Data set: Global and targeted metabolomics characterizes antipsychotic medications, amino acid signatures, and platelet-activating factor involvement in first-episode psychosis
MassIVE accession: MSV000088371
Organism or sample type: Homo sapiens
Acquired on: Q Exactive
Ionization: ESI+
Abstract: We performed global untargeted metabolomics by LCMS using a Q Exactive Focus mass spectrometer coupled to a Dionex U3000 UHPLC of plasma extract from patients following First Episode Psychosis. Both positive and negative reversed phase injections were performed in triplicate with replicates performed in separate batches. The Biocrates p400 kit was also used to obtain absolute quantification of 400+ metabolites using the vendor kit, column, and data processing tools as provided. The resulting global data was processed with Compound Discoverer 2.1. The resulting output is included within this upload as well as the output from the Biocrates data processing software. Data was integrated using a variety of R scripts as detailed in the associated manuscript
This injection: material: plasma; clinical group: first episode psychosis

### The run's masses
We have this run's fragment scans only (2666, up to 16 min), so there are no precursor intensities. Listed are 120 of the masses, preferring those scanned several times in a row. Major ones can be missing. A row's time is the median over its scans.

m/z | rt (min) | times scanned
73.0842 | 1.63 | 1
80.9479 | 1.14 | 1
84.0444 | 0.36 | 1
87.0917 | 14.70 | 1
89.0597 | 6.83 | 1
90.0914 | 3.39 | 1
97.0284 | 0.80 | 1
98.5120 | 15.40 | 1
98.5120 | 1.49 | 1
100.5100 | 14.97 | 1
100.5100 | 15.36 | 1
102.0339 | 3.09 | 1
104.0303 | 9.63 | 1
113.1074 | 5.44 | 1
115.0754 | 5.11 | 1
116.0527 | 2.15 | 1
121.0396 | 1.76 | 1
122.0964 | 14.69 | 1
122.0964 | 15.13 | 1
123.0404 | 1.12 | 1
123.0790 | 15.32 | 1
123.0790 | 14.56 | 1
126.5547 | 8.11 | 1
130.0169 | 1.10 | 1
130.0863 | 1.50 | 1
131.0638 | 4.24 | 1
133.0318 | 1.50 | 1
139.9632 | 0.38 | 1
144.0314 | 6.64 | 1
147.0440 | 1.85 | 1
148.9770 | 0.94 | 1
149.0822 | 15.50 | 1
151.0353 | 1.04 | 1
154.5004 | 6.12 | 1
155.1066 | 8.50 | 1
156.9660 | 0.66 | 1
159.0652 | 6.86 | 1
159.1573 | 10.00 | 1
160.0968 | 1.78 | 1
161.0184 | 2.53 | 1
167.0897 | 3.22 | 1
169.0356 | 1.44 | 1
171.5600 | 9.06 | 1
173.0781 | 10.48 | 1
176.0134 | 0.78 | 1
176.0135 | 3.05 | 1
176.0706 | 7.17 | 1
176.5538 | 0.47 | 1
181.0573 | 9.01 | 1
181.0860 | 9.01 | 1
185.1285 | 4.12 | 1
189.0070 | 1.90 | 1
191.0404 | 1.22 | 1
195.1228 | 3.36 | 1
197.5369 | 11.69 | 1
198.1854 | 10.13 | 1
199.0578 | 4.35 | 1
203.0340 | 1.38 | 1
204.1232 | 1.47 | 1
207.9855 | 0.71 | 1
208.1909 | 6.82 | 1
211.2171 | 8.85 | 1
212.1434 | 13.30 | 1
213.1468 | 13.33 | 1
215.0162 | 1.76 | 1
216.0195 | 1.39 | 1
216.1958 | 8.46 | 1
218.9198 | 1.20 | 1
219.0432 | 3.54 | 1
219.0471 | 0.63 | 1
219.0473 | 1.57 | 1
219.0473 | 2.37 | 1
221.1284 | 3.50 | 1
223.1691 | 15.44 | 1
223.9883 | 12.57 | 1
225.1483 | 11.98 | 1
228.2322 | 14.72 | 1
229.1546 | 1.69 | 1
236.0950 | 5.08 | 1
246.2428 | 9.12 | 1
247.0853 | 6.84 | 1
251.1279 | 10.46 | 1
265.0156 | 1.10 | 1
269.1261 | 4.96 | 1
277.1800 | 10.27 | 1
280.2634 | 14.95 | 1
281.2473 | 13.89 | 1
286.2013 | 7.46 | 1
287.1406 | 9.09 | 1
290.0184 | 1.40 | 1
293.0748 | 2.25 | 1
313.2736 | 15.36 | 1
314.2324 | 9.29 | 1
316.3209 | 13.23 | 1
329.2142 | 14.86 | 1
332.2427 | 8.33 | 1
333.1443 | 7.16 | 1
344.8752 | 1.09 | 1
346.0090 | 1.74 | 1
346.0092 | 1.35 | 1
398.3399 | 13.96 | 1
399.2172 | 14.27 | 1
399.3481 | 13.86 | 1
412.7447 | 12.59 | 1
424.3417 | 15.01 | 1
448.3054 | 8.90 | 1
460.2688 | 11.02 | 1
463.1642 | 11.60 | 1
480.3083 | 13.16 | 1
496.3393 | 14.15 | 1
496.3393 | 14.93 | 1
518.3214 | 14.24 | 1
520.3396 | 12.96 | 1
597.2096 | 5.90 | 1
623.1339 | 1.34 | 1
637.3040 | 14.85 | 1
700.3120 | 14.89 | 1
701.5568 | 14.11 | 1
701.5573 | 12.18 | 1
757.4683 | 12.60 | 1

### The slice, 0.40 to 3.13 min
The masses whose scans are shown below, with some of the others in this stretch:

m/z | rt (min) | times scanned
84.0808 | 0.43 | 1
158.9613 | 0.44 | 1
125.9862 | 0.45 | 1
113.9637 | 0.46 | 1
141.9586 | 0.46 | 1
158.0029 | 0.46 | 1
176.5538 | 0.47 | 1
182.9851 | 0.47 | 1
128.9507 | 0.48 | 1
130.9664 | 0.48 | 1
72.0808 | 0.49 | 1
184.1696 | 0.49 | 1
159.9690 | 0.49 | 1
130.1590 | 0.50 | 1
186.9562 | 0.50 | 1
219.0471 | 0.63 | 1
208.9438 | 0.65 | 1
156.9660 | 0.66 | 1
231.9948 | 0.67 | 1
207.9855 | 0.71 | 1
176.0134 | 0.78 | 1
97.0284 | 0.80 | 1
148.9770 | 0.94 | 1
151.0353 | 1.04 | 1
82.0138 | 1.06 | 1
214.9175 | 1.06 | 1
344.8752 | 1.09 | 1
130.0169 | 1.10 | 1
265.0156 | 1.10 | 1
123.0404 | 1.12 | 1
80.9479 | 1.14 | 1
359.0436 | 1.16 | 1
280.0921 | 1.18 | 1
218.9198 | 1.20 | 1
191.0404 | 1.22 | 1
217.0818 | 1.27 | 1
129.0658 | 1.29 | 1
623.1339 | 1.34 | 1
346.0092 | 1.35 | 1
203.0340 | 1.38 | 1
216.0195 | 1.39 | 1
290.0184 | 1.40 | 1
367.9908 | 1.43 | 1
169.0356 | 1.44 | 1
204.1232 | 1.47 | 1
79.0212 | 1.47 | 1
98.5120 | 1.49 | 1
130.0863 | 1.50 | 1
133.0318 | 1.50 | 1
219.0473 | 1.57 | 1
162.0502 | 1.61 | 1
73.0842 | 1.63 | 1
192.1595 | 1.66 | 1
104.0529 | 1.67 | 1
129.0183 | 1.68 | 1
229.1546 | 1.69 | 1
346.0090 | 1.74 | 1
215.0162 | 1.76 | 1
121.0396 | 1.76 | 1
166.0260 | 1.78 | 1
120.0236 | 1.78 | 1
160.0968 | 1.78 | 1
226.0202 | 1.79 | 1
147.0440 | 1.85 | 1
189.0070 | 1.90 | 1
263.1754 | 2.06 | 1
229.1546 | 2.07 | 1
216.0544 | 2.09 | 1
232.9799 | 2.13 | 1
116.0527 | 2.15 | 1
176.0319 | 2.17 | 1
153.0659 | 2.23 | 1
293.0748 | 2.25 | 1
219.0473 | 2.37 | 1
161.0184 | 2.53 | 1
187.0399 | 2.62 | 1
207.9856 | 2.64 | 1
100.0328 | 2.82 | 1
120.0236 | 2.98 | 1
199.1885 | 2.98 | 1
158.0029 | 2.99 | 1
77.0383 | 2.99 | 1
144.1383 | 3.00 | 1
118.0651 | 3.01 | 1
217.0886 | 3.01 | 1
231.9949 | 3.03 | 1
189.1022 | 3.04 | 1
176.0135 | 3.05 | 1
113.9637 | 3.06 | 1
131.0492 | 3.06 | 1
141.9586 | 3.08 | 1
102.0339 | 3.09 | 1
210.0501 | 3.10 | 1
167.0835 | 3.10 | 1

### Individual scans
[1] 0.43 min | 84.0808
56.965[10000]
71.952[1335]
Composition C5H10N+; not identified further. A better scan would help confirm this. Much of the strong signal is not assigned to this ion.

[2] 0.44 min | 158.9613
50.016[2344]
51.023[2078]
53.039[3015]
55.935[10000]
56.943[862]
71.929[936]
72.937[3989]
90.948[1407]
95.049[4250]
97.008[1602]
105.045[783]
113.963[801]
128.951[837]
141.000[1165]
Likely salt cluster ion. Estimated probability 0.97.

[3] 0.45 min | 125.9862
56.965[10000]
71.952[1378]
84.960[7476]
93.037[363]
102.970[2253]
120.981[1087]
Likely inorganic or metal-containing ion. Estimated probability 0.80.

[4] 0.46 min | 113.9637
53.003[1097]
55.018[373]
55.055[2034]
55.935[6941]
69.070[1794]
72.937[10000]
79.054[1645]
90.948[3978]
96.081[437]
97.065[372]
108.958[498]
Reads as iron adduct ion (FeC2H4NO+). Estimated probability 0.93.

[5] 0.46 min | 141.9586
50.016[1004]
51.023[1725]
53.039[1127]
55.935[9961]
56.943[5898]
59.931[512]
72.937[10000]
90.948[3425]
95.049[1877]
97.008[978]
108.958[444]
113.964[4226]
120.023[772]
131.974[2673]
Reads as iron adduct ion (FeC3H4NO2+). Estimated probability 0.97.

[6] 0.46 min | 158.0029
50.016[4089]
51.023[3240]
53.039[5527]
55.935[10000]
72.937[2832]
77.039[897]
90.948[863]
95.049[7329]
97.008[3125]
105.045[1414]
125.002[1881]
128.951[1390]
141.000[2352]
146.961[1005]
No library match. No formula scored well.

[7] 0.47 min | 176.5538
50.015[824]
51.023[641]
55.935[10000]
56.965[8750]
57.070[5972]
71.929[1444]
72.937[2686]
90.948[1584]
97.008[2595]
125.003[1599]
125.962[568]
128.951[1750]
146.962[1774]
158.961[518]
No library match. No formula scored well.

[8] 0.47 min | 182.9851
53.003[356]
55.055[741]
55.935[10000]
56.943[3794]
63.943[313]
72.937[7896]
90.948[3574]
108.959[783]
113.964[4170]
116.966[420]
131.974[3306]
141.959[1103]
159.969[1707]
Likely inorganic or metal-containing ion. Estimated probability 0.80.

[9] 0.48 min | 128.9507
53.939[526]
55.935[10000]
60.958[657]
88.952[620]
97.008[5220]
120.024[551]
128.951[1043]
Reads as iron adduct ion (FeC2H3NO2+). Estimated probability 0.97.

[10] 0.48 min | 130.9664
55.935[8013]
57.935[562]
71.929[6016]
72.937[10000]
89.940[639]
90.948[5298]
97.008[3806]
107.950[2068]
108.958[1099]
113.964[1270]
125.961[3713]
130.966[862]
Likely inorganic or metal-containing ion. Estimated probability 0.80.

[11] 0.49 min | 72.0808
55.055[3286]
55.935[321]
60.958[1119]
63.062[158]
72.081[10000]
Composition C4H10N+; not identified further. Estimated probability 0.99.

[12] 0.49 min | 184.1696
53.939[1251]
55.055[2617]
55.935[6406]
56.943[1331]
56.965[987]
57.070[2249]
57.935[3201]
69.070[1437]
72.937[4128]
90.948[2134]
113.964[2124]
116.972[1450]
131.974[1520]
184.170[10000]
Best ion formula, uncertain: C11H22NO+. This spectrum alone may not be enough to confirm it. Much of the strong signal is not assigned to this ion.

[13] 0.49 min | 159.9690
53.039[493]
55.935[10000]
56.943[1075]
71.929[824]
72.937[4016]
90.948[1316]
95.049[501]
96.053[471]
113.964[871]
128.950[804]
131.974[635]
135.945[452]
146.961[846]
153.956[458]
Reads as iron adduct ion (FeC3H6NO3+). Estimated probability 0.97.

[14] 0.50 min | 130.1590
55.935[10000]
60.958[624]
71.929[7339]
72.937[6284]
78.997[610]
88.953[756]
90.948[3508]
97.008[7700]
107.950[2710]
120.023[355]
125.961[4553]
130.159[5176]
Best ion formula, uncertain: C8H20N+. This spectrum alone may not be enough to confirm it. Much of the strong signal is not assigned to this ion.

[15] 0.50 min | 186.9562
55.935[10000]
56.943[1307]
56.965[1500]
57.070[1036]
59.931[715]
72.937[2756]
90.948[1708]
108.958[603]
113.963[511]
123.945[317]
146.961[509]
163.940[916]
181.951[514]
Likely inorganic or metal-containing ion. Estimated probability 0.80.

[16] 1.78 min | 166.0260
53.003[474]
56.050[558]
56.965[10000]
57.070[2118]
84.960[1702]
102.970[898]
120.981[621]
Best ion formula, uncertain: C6H9KNO2+. Another ion of the same compound would help confirm this. Much of the strong signal is not assigned to this ion.

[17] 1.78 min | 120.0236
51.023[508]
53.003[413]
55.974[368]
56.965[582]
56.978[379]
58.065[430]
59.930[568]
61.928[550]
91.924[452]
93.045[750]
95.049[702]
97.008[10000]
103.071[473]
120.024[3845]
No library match. No formula scored well.

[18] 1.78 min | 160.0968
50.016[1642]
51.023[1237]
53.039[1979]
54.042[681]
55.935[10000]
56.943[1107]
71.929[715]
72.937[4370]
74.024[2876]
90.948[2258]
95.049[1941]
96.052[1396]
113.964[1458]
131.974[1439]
Likely formula C7H13NO3 ([M+H]+, ion C7H14NO3+). Much of the strong signal is not assigned to this ion.

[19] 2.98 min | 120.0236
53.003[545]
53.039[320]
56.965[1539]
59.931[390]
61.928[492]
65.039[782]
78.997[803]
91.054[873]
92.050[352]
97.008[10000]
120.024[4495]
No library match. No formula scored well.

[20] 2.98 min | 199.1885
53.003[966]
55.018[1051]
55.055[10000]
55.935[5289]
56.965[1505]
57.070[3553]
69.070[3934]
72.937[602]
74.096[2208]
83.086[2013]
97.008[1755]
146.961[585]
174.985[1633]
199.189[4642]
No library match. No formula scored well. By mass alone: 74.096 C4H12N+.

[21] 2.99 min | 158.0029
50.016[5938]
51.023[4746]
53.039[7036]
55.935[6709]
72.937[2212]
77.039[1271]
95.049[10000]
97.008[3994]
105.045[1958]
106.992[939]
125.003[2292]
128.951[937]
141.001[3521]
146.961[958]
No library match. No formula scored well.

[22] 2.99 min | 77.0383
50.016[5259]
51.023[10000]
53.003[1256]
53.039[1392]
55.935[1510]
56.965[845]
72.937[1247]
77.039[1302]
Best ion formula, uncertain: C6H5+. Estimated probability 0.67.

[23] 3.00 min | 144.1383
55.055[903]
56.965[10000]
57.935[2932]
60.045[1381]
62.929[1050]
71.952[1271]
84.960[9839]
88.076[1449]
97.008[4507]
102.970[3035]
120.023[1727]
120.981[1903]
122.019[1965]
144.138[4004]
Best ion formula, uncertain: C8H18NO+. This spectrum alone may not be enough to confirm it. Much of the strong signal is not assigned to this ion.

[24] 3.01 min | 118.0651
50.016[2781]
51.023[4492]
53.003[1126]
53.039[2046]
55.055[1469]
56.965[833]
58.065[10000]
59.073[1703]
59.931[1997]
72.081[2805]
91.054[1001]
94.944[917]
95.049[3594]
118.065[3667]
Composition C8H8N+; not identified further.

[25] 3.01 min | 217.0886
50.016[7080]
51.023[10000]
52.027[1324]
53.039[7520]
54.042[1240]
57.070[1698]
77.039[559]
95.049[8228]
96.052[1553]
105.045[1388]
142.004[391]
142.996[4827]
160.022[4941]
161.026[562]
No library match. Formula candidates: C10H17O3S+ 0.47. By mass alone: 57.070 C4H9+, 53.039 C4H5+, 51.023 C4H3+.

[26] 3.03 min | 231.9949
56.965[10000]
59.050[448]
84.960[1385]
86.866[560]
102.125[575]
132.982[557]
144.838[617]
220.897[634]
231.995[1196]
Likely inorganic or metal-containing ion. Estimated probability 0.65.

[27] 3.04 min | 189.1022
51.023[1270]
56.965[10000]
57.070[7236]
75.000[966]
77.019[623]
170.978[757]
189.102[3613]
Best ion formula, uncertain: C11H13N2O+. A better scan would help confirm this.

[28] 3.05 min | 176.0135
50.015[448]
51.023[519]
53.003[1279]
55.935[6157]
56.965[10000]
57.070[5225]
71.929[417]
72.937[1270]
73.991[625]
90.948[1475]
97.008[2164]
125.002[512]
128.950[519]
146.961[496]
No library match. No formula scored well.

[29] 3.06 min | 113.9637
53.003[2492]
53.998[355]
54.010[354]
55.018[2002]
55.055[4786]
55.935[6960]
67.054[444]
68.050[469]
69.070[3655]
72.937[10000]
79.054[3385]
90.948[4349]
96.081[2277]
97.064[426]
Reads as iron adduct ion (FeC2H4NO+). Estimated probability 0.93.

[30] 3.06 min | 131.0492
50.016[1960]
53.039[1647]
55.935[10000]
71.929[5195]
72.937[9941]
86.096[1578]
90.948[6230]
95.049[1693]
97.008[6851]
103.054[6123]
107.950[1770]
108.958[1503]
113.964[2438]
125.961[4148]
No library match. No formula scored well. Losses from the precursor: CO to 103.054. By mass alone: 103.054 C8H7+, 53.039 C4H5+.

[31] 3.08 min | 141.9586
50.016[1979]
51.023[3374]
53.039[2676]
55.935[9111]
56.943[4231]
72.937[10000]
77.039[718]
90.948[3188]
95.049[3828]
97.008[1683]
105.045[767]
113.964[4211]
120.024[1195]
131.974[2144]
Reads as iron adduct ion (FeC3H4NO2+). Estimated probability 0.97.

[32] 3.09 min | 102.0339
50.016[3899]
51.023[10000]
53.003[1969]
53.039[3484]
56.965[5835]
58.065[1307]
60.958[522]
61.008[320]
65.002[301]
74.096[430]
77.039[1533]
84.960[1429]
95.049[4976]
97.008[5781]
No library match. No formula scored well. By mass alone: 51.023 C4H3+.

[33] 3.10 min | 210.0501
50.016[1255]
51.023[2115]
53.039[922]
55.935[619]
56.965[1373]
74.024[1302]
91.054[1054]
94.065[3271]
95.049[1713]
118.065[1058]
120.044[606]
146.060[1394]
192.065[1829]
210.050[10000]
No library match. No formula scored well. By mass alone: 74.024 C2H4NO2+, 53.039 C4H5+, 51.023 C4H3+.

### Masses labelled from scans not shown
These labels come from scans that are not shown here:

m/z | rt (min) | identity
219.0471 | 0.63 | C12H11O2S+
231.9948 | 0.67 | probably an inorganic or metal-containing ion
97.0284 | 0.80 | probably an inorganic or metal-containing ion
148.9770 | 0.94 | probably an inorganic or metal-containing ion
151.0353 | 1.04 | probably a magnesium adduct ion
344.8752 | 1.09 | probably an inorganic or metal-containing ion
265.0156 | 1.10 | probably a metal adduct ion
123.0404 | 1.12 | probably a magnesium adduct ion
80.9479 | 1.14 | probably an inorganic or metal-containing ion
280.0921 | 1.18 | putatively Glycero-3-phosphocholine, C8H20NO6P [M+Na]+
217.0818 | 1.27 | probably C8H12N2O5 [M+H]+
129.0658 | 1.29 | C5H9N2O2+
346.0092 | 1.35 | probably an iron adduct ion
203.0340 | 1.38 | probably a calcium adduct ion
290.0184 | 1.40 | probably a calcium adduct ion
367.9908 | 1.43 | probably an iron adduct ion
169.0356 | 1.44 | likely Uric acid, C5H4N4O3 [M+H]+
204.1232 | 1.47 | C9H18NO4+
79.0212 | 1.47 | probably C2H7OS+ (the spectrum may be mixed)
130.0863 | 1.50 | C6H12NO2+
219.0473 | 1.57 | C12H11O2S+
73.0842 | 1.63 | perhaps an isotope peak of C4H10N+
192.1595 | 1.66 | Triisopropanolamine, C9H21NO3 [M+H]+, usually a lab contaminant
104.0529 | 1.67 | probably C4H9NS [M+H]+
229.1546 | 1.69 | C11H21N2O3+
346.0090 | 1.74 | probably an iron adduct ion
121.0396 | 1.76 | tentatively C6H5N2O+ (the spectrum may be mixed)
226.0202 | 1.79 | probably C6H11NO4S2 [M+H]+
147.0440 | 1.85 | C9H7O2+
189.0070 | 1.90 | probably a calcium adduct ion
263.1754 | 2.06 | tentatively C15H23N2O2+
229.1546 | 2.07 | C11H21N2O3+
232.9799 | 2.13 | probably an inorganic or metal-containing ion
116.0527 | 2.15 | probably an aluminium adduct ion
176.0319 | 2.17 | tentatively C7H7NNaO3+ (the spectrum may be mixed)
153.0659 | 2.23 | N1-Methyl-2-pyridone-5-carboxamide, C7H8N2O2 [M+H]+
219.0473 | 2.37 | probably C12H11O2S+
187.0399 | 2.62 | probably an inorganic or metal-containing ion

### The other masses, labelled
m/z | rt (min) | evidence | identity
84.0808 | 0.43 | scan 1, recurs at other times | probably C5H10N+ (the spectrum may be mixed) (perhaps background, or a peak's tail)
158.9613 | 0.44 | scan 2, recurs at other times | probably a salt cluster ion (perhaps background, or a peak's tail)
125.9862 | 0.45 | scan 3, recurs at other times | probably an inorganic or metal-containing ion (perhaps background, or a peak's tail)
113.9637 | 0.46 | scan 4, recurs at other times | probably an iron adduct ion (perhaps background, or a peak's tail)
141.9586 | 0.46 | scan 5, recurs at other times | probably an iron adduct ion (perhaps background, or a peak's tail)
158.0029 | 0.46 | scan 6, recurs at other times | unassigned (perhaps background, or a peak's tail)
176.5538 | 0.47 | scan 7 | unassigned
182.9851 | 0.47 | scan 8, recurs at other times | probably an inorganic or metal-containing ion (perhaps background, or a peak's tail)
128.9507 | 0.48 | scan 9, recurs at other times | probably an iron adduct ion (perhaps background, or a peak's tail)
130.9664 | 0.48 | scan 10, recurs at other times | probably an inorganic or metal-containing ion (perhaps background, or a peak's tail)
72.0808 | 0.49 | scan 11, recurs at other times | C4H10N+ (perhaps background, or a peak's tail)
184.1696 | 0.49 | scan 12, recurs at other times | tentatively C11H22NO+ (the spectrum may be mixed) (perhaps background, or a peak's tail)
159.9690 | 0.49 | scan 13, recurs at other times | probably an iron adduct ion (perhaps background, or a peak's tail)
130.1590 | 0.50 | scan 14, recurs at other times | tentatively C8H20N+ (the spectrum may be mixed) (perhaps background, or a peak's tail)
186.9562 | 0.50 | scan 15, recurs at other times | probably an inorganic or metal-containing ion (perhaps background, or a peak's tail)
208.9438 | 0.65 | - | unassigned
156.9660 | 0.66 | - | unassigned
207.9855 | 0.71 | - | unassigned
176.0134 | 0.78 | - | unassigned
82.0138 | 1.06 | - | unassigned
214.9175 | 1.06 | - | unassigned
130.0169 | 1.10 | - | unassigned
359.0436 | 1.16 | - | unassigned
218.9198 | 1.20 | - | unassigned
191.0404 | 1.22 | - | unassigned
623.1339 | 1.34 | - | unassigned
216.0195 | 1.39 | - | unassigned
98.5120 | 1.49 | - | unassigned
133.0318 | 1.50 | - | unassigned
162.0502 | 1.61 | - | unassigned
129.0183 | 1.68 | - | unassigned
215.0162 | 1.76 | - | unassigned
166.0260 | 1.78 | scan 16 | tentatively C6H9KNO2+ (the spectrum may be mixed)
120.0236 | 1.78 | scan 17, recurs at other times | unassigned (perhaps background, or a peak's tail)
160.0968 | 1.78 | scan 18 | probably C7H13NO3 [M+H]+ (the spectrum may be mixed)
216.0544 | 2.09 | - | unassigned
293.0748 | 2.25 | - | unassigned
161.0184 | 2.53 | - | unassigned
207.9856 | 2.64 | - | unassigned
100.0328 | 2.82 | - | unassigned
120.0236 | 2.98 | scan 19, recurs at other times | unassigned (perhaps background, or a peak's tail)
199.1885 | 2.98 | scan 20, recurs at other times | unassigned (perhaps background, or a peak's tail)
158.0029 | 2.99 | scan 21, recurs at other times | unassigned (perhaps background, or a peak's tail)
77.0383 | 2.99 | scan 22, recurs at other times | tentatively C6H5+ (perhaps background, or a peak's tail)
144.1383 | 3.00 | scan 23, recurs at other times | tentatively C8H18NO+ (the spectrum may be mixed) (perhaps background, or a peak's tail)
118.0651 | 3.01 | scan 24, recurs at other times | probably C8H8N+ (perhaps background, or a peak's tail)
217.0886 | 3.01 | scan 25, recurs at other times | unassigned (perhaps background, or a peak's tail)
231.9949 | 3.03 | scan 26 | probably an inorganic or metal-containing ion
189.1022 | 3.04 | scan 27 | tentatively C11H13N2O+
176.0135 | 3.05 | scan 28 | unassigned
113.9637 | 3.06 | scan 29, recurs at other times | probably an iron adduct ion (perhaps background, or a peak's tail)
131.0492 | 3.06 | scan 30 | unassigned
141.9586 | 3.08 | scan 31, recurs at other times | probably an iron adduct ion (perhaps background, or a peak's tail)
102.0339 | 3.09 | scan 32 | unassigned
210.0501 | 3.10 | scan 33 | unassigned
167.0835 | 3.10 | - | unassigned